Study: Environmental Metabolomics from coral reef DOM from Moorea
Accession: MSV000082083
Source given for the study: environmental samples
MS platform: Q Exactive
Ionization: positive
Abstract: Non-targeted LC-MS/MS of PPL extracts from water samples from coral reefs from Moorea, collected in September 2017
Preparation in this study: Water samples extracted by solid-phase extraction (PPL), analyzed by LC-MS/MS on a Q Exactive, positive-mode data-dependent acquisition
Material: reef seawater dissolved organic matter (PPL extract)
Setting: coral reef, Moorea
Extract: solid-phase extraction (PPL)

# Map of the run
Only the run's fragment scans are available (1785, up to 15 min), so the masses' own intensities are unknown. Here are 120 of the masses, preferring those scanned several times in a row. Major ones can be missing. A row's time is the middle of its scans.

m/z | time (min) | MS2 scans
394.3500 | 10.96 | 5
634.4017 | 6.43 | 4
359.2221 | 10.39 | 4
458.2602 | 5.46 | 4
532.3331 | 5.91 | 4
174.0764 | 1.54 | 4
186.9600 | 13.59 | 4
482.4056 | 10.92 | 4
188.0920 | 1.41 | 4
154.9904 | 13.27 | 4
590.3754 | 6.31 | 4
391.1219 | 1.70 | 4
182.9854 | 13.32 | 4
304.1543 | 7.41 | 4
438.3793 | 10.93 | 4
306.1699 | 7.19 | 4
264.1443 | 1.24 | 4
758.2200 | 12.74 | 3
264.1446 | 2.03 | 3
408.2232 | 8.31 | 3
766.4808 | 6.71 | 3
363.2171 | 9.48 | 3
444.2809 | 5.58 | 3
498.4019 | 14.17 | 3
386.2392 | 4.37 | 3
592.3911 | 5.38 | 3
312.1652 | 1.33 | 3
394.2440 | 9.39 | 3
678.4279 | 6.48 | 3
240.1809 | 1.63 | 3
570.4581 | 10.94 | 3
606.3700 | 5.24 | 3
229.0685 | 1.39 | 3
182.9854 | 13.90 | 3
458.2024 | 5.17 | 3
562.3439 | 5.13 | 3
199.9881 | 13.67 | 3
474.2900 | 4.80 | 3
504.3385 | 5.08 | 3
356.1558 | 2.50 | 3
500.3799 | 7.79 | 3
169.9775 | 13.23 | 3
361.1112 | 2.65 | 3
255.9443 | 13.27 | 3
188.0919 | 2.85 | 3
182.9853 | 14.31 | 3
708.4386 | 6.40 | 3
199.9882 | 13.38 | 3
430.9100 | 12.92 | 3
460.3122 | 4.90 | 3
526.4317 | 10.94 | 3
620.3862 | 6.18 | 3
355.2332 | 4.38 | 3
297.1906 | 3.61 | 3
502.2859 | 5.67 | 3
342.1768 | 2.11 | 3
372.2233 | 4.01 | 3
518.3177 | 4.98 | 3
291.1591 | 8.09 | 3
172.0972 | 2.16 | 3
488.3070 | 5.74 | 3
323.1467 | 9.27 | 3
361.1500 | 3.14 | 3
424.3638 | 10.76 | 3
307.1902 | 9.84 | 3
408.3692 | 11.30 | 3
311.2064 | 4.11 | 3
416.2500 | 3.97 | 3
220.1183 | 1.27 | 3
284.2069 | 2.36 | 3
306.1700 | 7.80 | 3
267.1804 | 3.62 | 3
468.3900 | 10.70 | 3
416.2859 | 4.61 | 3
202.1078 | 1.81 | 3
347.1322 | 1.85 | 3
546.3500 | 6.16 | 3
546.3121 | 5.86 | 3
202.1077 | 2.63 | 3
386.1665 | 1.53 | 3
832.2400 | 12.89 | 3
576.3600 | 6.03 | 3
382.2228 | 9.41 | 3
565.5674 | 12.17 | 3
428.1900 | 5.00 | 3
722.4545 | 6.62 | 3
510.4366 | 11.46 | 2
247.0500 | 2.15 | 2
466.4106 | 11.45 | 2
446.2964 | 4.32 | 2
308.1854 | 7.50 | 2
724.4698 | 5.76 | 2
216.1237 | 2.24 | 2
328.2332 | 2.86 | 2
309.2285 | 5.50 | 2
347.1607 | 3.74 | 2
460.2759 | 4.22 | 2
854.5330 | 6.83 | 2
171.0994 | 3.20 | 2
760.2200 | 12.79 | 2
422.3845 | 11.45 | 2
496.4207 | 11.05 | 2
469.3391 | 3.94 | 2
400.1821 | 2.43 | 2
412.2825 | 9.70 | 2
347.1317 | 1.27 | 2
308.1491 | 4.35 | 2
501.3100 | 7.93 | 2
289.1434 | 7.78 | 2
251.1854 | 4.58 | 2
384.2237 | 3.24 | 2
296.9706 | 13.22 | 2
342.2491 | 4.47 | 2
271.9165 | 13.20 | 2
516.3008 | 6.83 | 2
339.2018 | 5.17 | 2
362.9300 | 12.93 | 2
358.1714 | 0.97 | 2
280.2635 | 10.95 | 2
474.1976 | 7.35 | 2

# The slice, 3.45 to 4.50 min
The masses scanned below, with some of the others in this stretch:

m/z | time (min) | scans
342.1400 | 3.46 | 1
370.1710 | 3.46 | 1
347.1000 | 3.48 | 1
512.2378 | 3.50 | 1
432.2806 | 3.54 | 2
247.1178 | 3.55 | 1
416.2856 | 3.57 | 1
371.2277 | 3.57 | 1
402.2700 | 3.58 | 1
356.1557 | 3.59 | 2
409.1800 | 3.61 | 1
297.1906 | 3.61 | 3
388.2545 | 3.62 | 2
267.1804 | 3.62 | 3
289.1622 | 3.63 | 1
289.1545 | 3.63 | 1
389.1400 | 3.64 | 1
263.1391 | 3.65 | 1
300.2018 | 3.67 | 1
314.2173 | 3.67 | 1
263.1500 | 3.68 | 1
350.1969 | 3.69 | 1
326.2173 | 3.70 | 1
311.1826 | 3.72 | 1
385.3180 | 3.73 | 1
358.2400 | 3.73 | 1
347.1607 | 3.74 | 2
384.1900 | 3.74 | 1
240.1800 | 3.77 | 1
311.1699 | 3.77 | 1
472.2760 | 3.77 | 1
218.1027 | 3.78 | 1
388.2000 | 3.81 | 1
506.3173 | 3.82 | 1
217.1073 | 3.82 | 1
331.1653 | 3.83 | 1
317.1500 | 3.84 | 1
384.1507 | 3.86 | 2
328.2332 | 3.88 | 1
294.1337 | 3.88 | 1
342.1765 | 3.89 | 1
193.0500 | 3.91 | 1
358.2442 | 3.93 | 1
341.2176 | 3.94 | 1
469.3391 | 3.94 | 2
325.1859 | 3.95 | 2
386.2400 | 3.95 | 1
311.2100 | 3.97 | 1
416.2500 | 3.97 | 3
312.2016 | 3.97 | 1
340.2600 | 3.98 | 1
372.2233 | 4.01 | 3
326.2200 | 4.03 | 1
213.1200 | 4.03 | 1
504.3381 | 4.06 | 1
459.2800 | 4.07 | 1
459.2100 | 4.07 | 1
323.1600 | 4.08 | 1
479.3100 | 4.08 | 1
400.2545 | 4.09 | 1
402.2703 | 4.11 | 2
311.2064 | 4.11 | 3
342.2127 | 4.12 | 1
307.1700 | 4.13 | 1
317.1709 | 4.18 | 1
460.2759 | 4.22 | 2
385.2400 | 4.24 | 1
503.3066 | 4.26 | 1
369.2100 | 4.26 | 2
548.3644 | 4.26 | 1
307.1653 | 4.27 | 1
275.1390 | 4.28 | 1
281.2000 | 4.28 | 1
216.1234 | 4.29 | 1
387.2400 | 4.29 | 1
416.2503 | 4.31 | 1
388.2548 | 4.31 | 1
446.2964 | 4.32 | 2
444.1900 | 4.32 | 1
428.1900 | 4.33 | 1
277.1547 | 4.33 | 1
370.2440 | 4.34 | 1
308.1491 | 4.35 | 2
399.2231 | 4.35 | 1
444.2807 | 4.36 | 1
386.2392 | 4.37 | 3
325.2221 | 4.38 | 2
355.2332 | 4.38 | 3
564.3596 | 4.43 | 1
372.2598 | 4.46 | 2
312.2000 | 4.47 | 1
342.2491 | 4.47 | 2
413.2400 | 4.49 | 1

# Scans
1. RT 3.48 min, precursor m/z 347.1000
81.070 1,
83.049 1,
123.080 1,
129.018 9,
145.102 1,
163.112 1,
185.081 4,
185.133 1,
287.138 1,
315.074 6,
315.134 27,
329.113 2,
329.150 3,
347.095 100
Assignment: Neutral losses: CH4O to 315.074. By mass alone: 129.018 C5H5O4+. No formula scored well. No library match.

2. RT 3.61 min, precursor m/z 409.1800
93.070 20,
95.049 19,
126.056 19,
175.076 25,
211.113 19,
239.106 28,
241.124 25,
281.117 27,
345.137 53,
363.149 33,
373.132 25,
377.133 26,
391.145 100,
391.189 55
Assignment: By mass alone: 126.056 C6H8NO2+, 95.049 C6H7O+, 93.070 C7H9+. No formula scored well. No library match.

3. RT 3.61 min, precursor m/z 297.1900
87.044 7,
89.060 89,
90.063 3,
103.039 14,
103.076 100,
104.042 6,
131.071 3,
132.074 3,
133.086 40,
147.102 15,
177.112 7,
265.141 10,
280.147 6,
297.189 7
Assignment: Assigned product ions: 103.076 C5H11O2+, 89.060 C4H9O2+. [M+H]+ of C13H28O7; best candidate, uncertain: hexaethylene glycol monomethyl ether, COCCOCCOCCOCCOCCOCCO. Estimated probability 0.53. Likely class: Organooxygen compounds.
Possible structures for C13H28O7 [M+H]+ (probability): hexaethylene glycol monomethyl ether, COCCOCCOCCOCCOCCOCCO, p=53%; other, p=47%

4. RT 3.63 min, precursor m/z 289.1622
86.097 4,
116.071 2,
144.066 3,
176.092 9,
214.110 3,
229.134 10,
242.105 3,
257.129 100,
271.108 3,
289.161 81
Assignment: Composition C12H26NaO6+; not identified further. Another ion of the same compound would help confirm this. Some main peaks are unassigned, so the spectrum may be mixed.

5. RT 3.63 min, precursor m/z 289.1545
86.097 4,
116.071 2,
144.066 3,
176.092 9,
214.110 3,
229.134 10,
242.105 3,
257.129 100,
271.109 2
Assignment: Neutral losses: CH4O to 257.129, C2H4O2 to 229.134. Candidate ion formulas, none certain: C16H21N2O3+ 0.82. Top candidate: [M+H]+ of C16H20N2O3. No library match.

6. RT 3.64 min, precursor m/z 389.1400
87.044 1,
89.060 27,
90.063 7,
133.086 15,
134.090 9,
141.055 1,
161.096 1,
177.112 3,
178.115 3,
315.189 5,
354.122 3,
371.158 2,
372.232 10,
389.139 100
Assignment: By mass alone: 133.086 C6H13O3+, 89.060 C4H9O2+. Commonly read as 133.086 (polyethylene glycol unit), 89.060 (polyethylene glycol unit), though other structures fit. No formula scored well. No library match.

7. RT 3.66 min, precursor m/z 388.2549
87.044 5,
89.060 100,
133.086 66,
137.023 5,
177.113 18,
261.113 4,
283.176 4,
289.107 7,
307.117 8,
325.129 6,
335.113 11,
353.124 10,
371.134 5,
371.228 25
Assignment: Neutral losses: NH3 to 371.228. Likely Octaethylene glycol, OCCOCCOCCOCCOCCOCCOCCOCCO (C16H34O9, [M+NH4]+). Estimated probability 0.88. Likely class: Organooxygen compounds.
Possible structures for C16H34O9 [M+NH4]+ (probability): Octaethylene glycol, OCCOCCOCCOCCOCCOCCOCCOCCO, p=88%; other, p=12%

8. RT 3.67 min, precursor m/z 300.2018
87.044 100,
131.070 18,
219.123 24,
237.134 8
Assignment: [M+NH4]+ of C12H26O7; best candidate, uncertain: Hexaethylene glycol, OCCOCCOCCOCCOCCOCCO. Estimated probability 0.61.
Possible structures for C12H26O7 [M+NH4]+ (probability): Hexaethylene glycol, OCCOCCOCCOCCOCCOCCO, p=61%; other, p=39%

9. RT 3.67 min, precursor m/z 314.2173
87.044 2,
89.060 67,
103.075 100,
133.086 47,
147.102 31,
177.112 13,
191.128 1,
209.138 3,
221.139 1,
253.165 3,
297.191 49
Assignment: Comes out with scan 3, and together they fit one molecule, C13H28O7, as [M+H]+ there and [M+NH4]+ here. Neutral losses: NH3 to 297.191. Likely hexaethylene glycol monomethyl ether, COCCOCCOCCOCCOCCOCCO (C13H28O7, [M+NH4]+). Estimated probability 0.80. Likely class: Organooxygen compounds.
Possible structures for C13H28O7 [M+NH4]+ (probability): hexaethylene glycol monomethyl ether, COCCOCCOCCOCCOCCOCCO, p=80%; other, p=20%

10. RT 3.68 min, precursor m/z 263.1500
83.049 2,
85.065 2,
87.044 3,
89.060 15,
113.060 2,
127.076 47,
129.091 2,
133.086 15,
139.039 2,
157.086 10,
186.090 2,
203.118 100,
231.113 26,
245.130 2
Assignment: Fragment formulas: 157.086 C8H13O3+, 133.086 C6H13O3+, 127.076 C7H11O2+, 89.060 C4H9O2+. Composition C12H23O6+; not identified further.

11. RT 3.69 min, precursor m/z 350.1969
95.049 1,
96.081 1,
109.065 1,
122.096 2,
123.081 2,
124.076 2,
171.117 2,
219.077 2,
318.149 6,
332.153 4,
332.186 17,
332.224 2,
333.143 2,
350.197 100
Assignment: Neutral losses: H2O to 332.186. Ion formula probably C19H28NO5+. This scan alone may not settle the call. Estimated probability 0.80.

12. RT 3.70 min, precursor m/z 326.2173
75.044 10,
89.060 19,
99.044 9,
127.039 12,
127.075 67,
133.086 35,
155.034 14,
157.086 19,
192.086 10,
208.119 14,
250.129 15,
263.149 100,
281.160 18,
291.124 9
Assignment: Neutral losses: C2H7N to 281.160. Assigned ions: 263.149 C12H23O6+, 127.075 C7H11O2+. Ion C14H32NO7+, likely [M+NH4]+ of C14H28O7; structure open. Estimated probability 0.82.

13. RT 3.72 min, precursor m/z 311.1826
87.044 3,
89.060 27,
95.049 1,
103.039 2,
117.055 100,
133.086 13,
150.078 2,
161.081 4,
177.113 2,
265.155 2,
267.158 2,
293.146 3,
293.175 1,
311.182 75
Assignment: By mass alone: 133.086 C6H13O3+, 117.055 C5H9O3+, 89.060 C4H9O2+. Commonly read as 89.060 (polyethylene glycol unit), though other structures fit. No formula scored well. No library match.

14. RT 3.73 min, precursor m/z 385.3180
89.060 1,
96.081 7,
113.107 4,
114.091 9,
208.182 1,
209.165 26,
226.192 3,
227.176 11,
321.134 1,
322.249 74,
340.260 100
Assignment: Neutral losses: C2H7N to 340.260. By mass alone: 114.091 C6H12NO+, 96.081 C6H10N+. Candidate ion formulas, none certain: C20H41N4O3+ 0.69. Top candidate: [M+H]+ of C20H40N4O3. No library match.

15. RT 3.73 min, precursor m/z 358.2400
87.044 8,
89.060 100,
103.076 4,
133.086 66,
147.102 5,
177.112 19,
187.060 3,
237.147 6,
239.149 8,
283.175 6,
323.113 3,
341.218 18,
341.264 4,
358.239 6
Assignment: By mass alone: 147.102 C7H15O3+, 133.086 C6H13O3+, 89.060 C4H9O2+, 87.044 C4H7O2+. Commonly read as 133.086 (polyethylene glycol unit), 89.060 (polyethylene glycol unit), though other structures fit. No formula scored well. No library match.

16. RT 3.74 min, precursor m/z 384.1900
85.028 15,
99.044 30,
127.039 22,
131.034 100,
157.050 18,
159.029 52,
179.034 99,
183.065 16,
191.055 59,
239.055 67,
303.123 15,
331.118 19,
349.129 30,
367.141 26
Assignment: By mass alone: 159.029 C6H7O5+, 157.050 C7H9O4+, 131.034 C5H7O4+, 127.039 C6H7O3+, 99.044 C5H7O2+. No formula scored well. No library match.

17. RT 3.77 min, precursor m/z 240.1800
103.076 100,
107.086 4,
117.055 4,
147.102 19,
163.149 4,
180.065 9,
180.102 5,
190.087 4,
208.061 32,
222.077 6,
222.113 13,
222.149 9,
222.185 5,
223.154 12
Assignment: Neutral losses: NH3 to 223.154. No formula scored well. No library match.

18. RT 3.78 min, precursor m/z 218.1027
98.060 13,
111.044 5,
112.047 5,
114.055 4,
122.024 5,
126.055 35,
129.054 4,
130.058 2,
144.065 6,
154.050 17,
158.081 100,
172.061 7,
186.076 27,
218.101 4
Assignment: Ion C9H16NO5+, likely [M+H]+ of C9H15NO5; structure open. Estimated probability 0.80.

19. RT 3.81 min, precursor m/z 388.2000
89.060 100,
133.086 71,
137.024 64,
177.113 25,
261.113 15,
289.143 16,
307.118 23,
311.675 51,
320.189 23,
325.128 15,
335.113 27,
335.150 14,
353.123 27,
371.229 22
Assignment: By mass alone: 133.086 C6H13O3+, 89.060 C4H9O2+. Commonly read as 133.086 (polyethylene glycol unit), 89.060 (polyethylene glycol unit), though other structures fit. No formula scored well. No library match.

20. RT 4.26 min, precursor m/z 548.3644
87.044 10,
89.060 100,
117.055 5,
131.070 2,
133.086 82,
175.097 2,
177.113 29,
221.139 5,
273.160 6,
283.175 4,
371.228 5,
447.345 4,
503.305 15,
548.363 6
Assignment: Ion C24H54NO12+, likely [M+NH4]+ of C24H50O12; structure open. Estimated probability 0.93. Likely class: Organooxygen compounds.
Possible structures for C24H50O12 [M+NH4]+ (probability): CCOCCOCCOCCOCCOCCOCCOCCOCCOCCOCCOCCO (in silico), p=13%; other, p=87%

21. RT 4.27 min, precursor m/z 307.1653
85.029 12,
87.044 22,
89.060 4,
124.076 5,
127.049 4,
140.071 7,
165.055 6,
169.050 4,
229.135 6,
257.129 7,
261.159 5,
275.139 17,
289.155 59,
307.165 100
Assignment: Composition C16H23N2O4+; not identified further. Estimated probability 0.98.

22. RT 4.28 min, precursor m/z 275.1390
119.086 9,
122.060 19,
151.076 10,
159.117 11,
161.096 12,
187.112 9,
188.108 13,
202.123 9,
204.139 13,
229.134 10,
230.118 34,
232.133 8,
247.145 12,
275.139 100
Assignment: Composition C15H19N2O3+; not identified further. Estimated probability 1.00.

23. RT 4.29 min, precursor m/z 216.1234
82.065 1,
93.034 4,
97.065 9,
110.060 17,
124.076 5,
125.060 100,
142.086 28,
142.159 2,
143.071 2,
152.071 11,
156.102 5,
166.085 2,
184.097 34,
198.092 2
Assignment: Fragment formulas: 184.097 C9H14NO3+, 125.060 C7H9O2+. Composition C10H18NO4+; not identified further. Estimated probability 1.00.

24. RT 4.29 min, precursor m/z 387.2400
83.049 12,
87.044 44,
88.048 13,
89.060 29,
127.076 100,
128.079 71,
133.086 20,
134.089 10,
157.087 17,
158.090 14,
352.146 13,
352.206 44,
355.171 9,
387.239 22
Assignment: By mass alone: 133.086 C6H13O3+, 127.076 C7H11O2+, 89.060 C4H9O2+, 87.044 C4H7O2+, 83.049 C5H7O+. Commonly read as 133.086 (polyethylene glycol unit), 89.060 (polyethylene glycol unit), though other structures fit. No formula scored well. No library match.

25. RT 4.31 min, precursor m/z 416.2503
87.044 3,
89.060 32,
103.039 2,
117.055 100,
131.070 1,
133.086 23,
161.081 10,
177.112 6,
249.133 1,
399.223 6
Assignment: [M+NH4]+ of C17H34O10; a weak lead is COC(=O)COCCOCCOCCOCCOCCOCCOCCO or something close to it. Estimated probability 0.52.
Possible structures for C17H34O10 [M+NH4]+ (probability): COC(=O)COCCOCCOCCOCCOCCOCCOCCO, p=38%; other, p=62%

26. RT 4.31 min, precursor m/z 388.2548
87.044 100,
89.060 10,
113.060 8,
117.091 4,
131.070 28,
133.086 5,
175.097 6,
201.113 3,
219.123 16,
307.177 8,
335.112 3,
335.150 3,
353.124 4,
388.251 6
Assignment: [M+NH4]+ of C16H34O9; best candidate, uncertain: Octaethylene glycol, OCCOCCOCCOCCOCCOCCOCCOCCO. Estimated probability 0.55.
Possible structures for C16H34O9 [M+NH4]+ (probability): Octaethylene glycol, OCCOCCOCCOCCOCCOCCOCCOCCO, p=55%; other, p=45%

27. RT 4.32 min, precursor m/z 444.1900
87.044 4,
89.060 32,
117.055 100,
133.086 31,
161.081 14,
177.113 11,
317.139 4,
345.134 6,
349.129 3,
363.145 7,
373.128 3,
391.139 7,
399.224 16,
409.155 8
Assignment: By mass alone: 161.081 C7H13O4+, 133.086 C6H13O3+, 117.055 C5H9O3+, 89.060 C4H9O2+. Commonly read as 133.086 (polyethylene glycol unit), 89.060 (polyethylene glycol unit), though other structures fit. No formula scored well. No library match.

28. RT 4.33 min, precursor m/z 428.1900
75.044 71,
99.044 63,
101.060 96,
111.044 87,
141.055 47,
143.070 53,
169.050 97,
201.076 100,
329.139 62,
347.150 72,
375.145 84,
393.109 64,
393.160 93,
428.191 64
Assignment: By mass alone: 169.050 C8H9O4+, 111.044 C6H7O2+, 101.060 C5H9O2+, 99.044 C5H7O2+, 75.044 C3H7O2+. No formula scored well. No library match.

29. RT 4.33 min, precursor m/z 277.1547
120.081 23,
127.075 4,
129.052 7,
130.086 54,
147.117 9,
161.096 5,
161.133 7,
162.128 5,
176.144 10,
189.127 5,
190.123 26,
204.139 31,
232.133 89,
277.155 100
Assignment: Peaks explained: 232.133 C14H18NO2+, 204.139 C13H18NO+, 190.123 C12H16NO+, 130.086 C6H12NO2+. Ion C15H21N2O3+, likely [M+H]+ of C15H20N2O3; structure open. Estimated probability 0.87.

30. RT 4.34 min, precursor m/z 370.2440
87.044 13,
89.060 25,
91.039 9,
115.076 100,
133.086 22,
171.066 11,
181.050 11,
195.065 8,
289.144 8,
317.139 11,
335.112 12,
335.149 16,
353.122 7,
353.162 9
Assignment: Ion C16H36NO8+, likely [M+NH4]+ of C16H32O8; structure open. Estimated probability 0.93.

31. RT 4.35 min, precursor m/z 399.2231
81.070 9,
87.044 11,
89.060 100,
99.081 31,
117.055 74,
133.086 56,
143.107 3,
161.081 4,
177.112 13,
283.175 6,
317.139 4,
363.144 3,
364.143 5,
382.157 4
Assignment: Comes out with scan 25, and the two masses fit one molecule, C17H34O10, as [M+NH4]+ there and [M+H]+ here. The ion is then C17H35O10+.
Possible structures for C17H34O10 [M+H]+ (probability): O=COCCOCCOCCOCCOCCOCCOCCOCCO (in silico), p=15%; O=C(O)CCOCCOCCOCCOCCOCCOCCOCCO, p=7%; other, p=78%

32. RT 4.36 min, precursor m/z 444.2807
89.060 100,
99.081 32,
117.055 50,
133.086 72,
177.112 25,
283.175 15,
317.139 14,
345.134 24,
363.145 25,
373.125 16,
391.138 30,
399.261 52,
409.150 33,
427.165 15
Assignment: Ion C19H42NO10+, likely [M+NH4]+ of C19H38O10; structure open. Estimated probability 0.96.

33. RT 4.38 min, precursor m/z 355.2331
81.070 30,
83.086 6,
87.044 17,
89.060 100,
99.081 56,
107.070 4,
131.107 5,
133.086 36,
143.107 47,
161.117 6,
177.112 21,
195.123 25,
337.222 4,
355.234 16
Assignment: Ion C16H35O8+, likely [M+H]+ of C16H34O8; structure open. Estimated probability 0.97. Likely class: Organooxygen compounds.
Possible structures for C16H34O8 [M+H]+ (probability): CCC(CO)(COCCOCCO)COCCOCCOCCO (in silico), p=15%; other, p=85%

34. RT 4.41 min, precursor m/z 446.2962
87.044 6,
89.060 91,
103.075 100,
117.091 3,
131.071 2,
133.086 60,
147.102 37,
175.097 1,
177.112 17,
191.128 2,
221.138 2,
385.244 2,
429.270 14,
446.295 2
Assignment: Assigned product ions: 429.270 C19H41O10+, 177.112 C8H17O4+, 147.102 C7H15O3+, 133.086 C6H13O3+, 103.075 C5H11O2+, 89.060 C4H9O2+. Ion C19H44NO10+, likely [M+NH4]+ of C19H40O10; structure open. Estimated probability 0.99.
Possible structures for C19H40O10 [M+NH4]+ (probability): nonaethylene glycol monomethyl ether, COCCOCCOCCOCCOCCOCCOCCOCCOCCO, p=50%; other, p=50%

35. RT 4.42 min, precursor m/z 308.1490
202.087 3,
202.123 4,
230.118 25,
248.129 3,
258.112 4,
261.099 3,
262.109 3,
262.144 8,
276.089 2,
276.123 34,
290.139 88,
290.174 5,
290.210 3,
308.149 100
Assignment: Composition C16H22NO5+; not identified further. Estimated probability 1.00.

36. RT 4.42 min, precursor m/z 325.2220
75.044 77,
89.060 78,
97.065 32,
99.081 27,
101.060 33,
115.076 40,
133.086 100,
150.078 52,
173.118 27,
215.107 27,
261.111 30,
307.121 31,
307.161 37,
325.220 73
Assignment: By mass alone: 133.086 C6H13O3+, 115.076 C6H11O2+, 101.060 C5H9O2+, 89.060 C4H9O2+, 75.044 C3H7O2+. Commonly read as 133.086 (polyethylene glycol unit), 89.060 (polyethylene glycol unit), though other structures fit. Candidate ion formulas, none certain: C15H33O7+ 0.12. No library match.

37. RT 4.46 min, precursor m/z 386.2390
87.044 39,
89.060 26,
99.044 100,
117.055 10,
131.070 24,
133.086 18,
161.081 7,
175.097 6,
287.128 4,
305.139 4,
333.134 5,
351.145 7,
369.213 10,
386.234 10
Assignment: Assigned product ions: 99.044 C5H7O2+, 87.044 C4H7O2+. Ion C16H36NO9+, likely [M+NH4]+ of C16H32O9; structure open. Estimated probability 0.98.
Possible structures for C16H32O9 [M+NH4]+ (probability): COC(=O)CCOCCOCCOCCOCCOCCOCCO, p=27%; other, p=73%

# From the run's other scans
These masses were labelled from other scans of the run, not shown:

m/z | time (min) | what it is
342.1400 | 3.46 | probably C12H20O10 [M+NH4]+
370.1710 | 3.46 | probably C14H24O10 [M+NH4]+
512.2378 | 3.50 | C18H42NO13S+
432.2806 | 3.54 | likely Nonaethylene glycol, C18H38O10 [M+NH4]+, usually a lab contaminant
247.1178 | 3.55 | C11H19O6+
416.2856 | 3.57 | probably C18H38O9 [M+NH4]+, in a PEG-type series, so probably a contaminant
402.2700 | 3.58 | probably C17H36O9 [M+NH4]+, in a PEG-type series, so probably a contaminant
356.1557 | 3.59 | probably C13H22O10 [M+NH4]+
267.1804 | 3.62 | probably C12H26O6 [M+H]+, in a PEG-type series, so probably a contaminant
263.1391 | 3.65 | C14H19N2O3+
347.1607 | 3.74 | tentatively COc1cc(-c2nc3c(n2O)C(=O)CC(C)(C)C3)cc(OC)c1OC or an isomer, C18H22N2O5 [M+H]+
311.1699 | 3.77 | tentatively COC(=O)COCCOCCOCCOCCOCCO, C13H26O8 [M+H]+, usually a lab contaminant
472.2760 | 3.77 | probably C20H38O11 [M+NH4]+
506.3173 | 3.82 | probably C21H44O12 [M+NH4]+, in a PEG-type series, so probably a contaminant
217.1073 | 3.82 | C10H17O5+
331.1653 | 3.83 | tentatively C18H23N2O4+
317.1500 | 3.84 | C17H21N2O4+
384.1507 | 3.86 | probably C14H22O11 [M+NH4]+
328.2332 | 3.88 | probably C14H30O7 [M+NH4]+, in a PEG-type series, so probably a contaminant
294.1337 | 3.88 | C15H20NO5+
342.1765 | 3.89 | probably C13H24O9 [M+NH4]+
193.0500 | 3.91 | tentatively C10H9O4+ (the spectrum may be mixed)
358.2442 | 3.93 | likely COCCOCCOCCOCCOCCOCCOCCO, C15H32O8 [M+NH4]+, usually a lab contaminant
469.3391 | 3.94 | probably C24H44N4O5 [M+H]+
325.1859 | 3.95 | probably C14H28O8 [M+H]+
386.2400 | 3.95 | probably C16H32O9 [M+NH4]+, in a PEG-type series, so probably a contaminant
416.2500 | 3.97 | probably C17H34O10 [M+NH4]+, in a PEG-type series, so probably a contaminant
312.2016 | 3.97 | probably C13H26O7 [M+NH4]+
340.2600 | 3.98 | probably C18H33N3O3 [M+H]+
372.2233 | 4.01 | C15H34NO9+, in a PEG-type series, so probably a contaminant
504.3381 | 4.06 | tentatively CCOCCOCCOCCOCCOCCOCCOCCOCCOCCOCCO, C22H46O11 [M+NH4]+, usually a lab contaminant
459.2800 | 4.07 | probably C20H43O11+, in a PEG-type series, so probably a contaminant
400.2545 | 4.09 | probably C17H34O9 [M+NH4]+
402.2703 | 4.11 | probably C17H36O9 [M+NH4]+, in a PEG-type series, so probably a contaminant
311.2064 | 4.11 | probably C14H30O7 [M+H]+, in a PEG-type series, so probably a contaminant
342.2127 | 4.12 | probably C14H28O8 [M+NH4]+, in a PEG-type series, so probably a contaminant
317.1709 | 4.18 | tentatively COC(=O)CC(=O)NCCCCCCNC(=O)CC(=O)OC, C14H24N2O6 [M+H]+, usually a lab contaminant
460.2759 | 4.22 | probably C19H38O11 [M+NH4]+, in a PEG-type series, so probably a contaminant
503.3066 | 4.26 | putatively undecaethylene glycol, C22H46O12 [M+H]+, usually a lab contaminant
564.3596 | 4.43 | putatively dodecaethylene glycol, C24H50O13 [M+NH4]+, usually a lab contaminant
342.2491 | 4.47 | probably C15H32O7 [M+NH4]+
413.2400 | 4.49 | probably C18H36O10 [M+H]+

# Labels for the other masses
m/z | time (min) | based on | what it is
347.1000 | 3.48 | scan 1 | unknown
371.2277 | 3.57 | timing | probably [M+H]+ of the molecule that gives 388.2545 (likely Octaethylene glycol), usually a lab contaminant
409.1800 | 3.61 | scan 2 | unknown
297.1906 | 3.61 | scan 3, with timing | probably [M+H]+ of the molecule that gives 314.2173 (likely hexaethylene glycol monomethyl ether), usually a lab contaminant
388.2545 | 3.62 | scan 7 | likely Octaethylene glycol, C16H34O9 [M+NH4]+, usually a lab contaminant
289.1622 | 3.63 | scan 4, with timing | probably [M+Na]+ of the molecule that gives 267.1804 (C12H26O6), in a PEG-type series, so probably a contaminant
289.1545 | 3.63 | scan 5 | unknown
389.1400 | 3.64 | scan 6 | unknown
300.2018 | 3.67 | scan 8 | tentatively Hexaethylene glycol, C12H26O7 [M+NH4]+, usually a lab contaminant
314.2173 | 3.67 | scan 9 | likely hexaethylene glycol monomethyl ether, C13H28O7 [M+NH4]+, usually a lab contaminant
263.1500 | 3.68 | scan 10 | probably C12H23O6+
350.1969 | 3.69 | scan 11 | tentatively C19H28NO5+
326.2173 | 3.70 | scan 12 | probably C14H28O7 [M+NH4]+
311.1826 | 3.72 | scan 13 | unknown
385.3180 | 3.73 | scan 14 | unknown
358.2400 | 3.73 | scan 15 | unknown
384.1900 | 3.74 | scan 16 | unknown
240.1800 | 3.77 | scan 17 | unknown
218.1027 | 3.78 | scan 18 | probably C9H15NO5 [M+H]+
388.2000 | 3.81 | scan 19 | unknown
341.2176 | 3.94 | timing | probably [M+H]+ of the molecule that gives 358.2442 (likely COCCOCCOCCOCCOCCOCCOCCO), usually a lab contaminant
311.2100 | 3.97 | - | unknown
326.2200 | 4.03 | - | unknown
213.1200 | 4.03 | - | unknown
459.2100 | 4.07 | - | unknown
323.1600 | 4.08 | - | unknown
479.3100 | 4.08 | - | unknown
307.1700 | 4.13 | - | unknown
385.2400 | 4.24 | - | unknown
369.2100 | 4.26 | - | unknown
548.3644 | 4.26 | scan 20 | probably C24H50O12 [M+NH4]+, in a PEG-type series, so probably a contaminant
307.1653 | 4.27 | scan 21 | C16H23N2O4+
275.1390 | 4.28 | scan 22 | C15H19N2O3+
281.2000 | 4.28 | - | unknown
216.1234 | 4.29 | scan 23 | C10H18NO4+
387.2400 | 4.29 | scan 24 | unknown
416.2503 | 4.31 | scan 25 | tentatively COC(=O)COCCOCCOCCOCCOCCOCCOCCO or an isomer, C17H34O10 [M+NH4]+, usually a lab contaminant
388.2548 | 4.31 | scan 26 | tentatively Octaethylene glycol, C16H34O9 [M+NH4]+, usually a lab contaminant
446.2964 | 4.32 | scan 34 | probably C19H40O10 [M+NH4]+, in a PEG-type series, so probably a contaminant
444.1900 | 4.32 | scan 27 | unknown
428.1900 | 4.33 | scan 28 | unknown
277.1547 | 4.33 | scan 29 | probably C15H20N2O3 [M+H]+
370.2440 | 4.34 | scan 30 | probably C16H32O8 [M+NH4]+
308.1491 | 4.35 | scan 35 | C16H22NO5+
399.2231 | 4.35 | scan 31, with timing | probably [M+H]+ of the molecule that gives 416.2503 (tentatively COC(=O)COCCOCCOCCOCCOCCOCCOCCO or an isomer), usually a lab contaminant
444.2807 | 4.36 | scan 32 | probably C19H38O10 [M+NH4]+
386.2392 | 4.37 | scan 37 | probably C16H32O9 [M+NH4]+, in a PEG-type series, so probably a contaminant
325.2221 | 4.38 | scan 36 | unknown
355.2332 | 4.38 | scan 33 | probably C16H34O8 [M+H]+, in a PEG-type series, so probably a contaminant
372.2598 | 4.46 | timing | probably [M+NH4]+ of the molecule that gives 355.2332 (C16H34O8), in a PEG-type series, so probably a contaminant
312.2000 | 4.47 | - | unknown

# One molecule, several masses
- At 3.62 min, 2 masses probably come from one molecule, likely Octaethylene glycol (C16H34O9), usually a lab contaminant: 388.2545 [M+NH4]+ and 371.2277 [M+H]+.
- At 3.62 min, 2 masses probably come from one molecule, C12H26O6, in a PEG-type series, so probably a contaminant: 267.1804 [M+H]+ and 289.1622 [M+Na]+.
- At 3.67 min, 2 masses probably come from one molecule, likely hexaethylene glycol monomethyl ether (C13H28O7), usually a lab contaminant: 314.2173 [M+NH4]+ and 297.1906 [M+H]+.
- At 3.93 min, 2 masses probably come from one molecule, likely COCCOCCOCCOCCOCCOCCOCCO (C15H32O8), usually a lab contaminant: 358.2442 [M+NH4]+ and 341.2176 [M+H]+.
- At 4.31 min, 2 masses probably come from one molecule, tentatively COC(=O)COCCOCCOCCOCCOCCOCCOCCO or an isomer (C17H34O10), usually a lab contaminant: 416.2503 [M+NH4]+ and 399.2231 [M+H]+.
- At 4.38 min, 2 masses probably come from one molecule, C16H34O8, in a PEG-type series, so probably a contaminant: 355.2332 [M+H]+ and 372.2598 [M+NH4]+.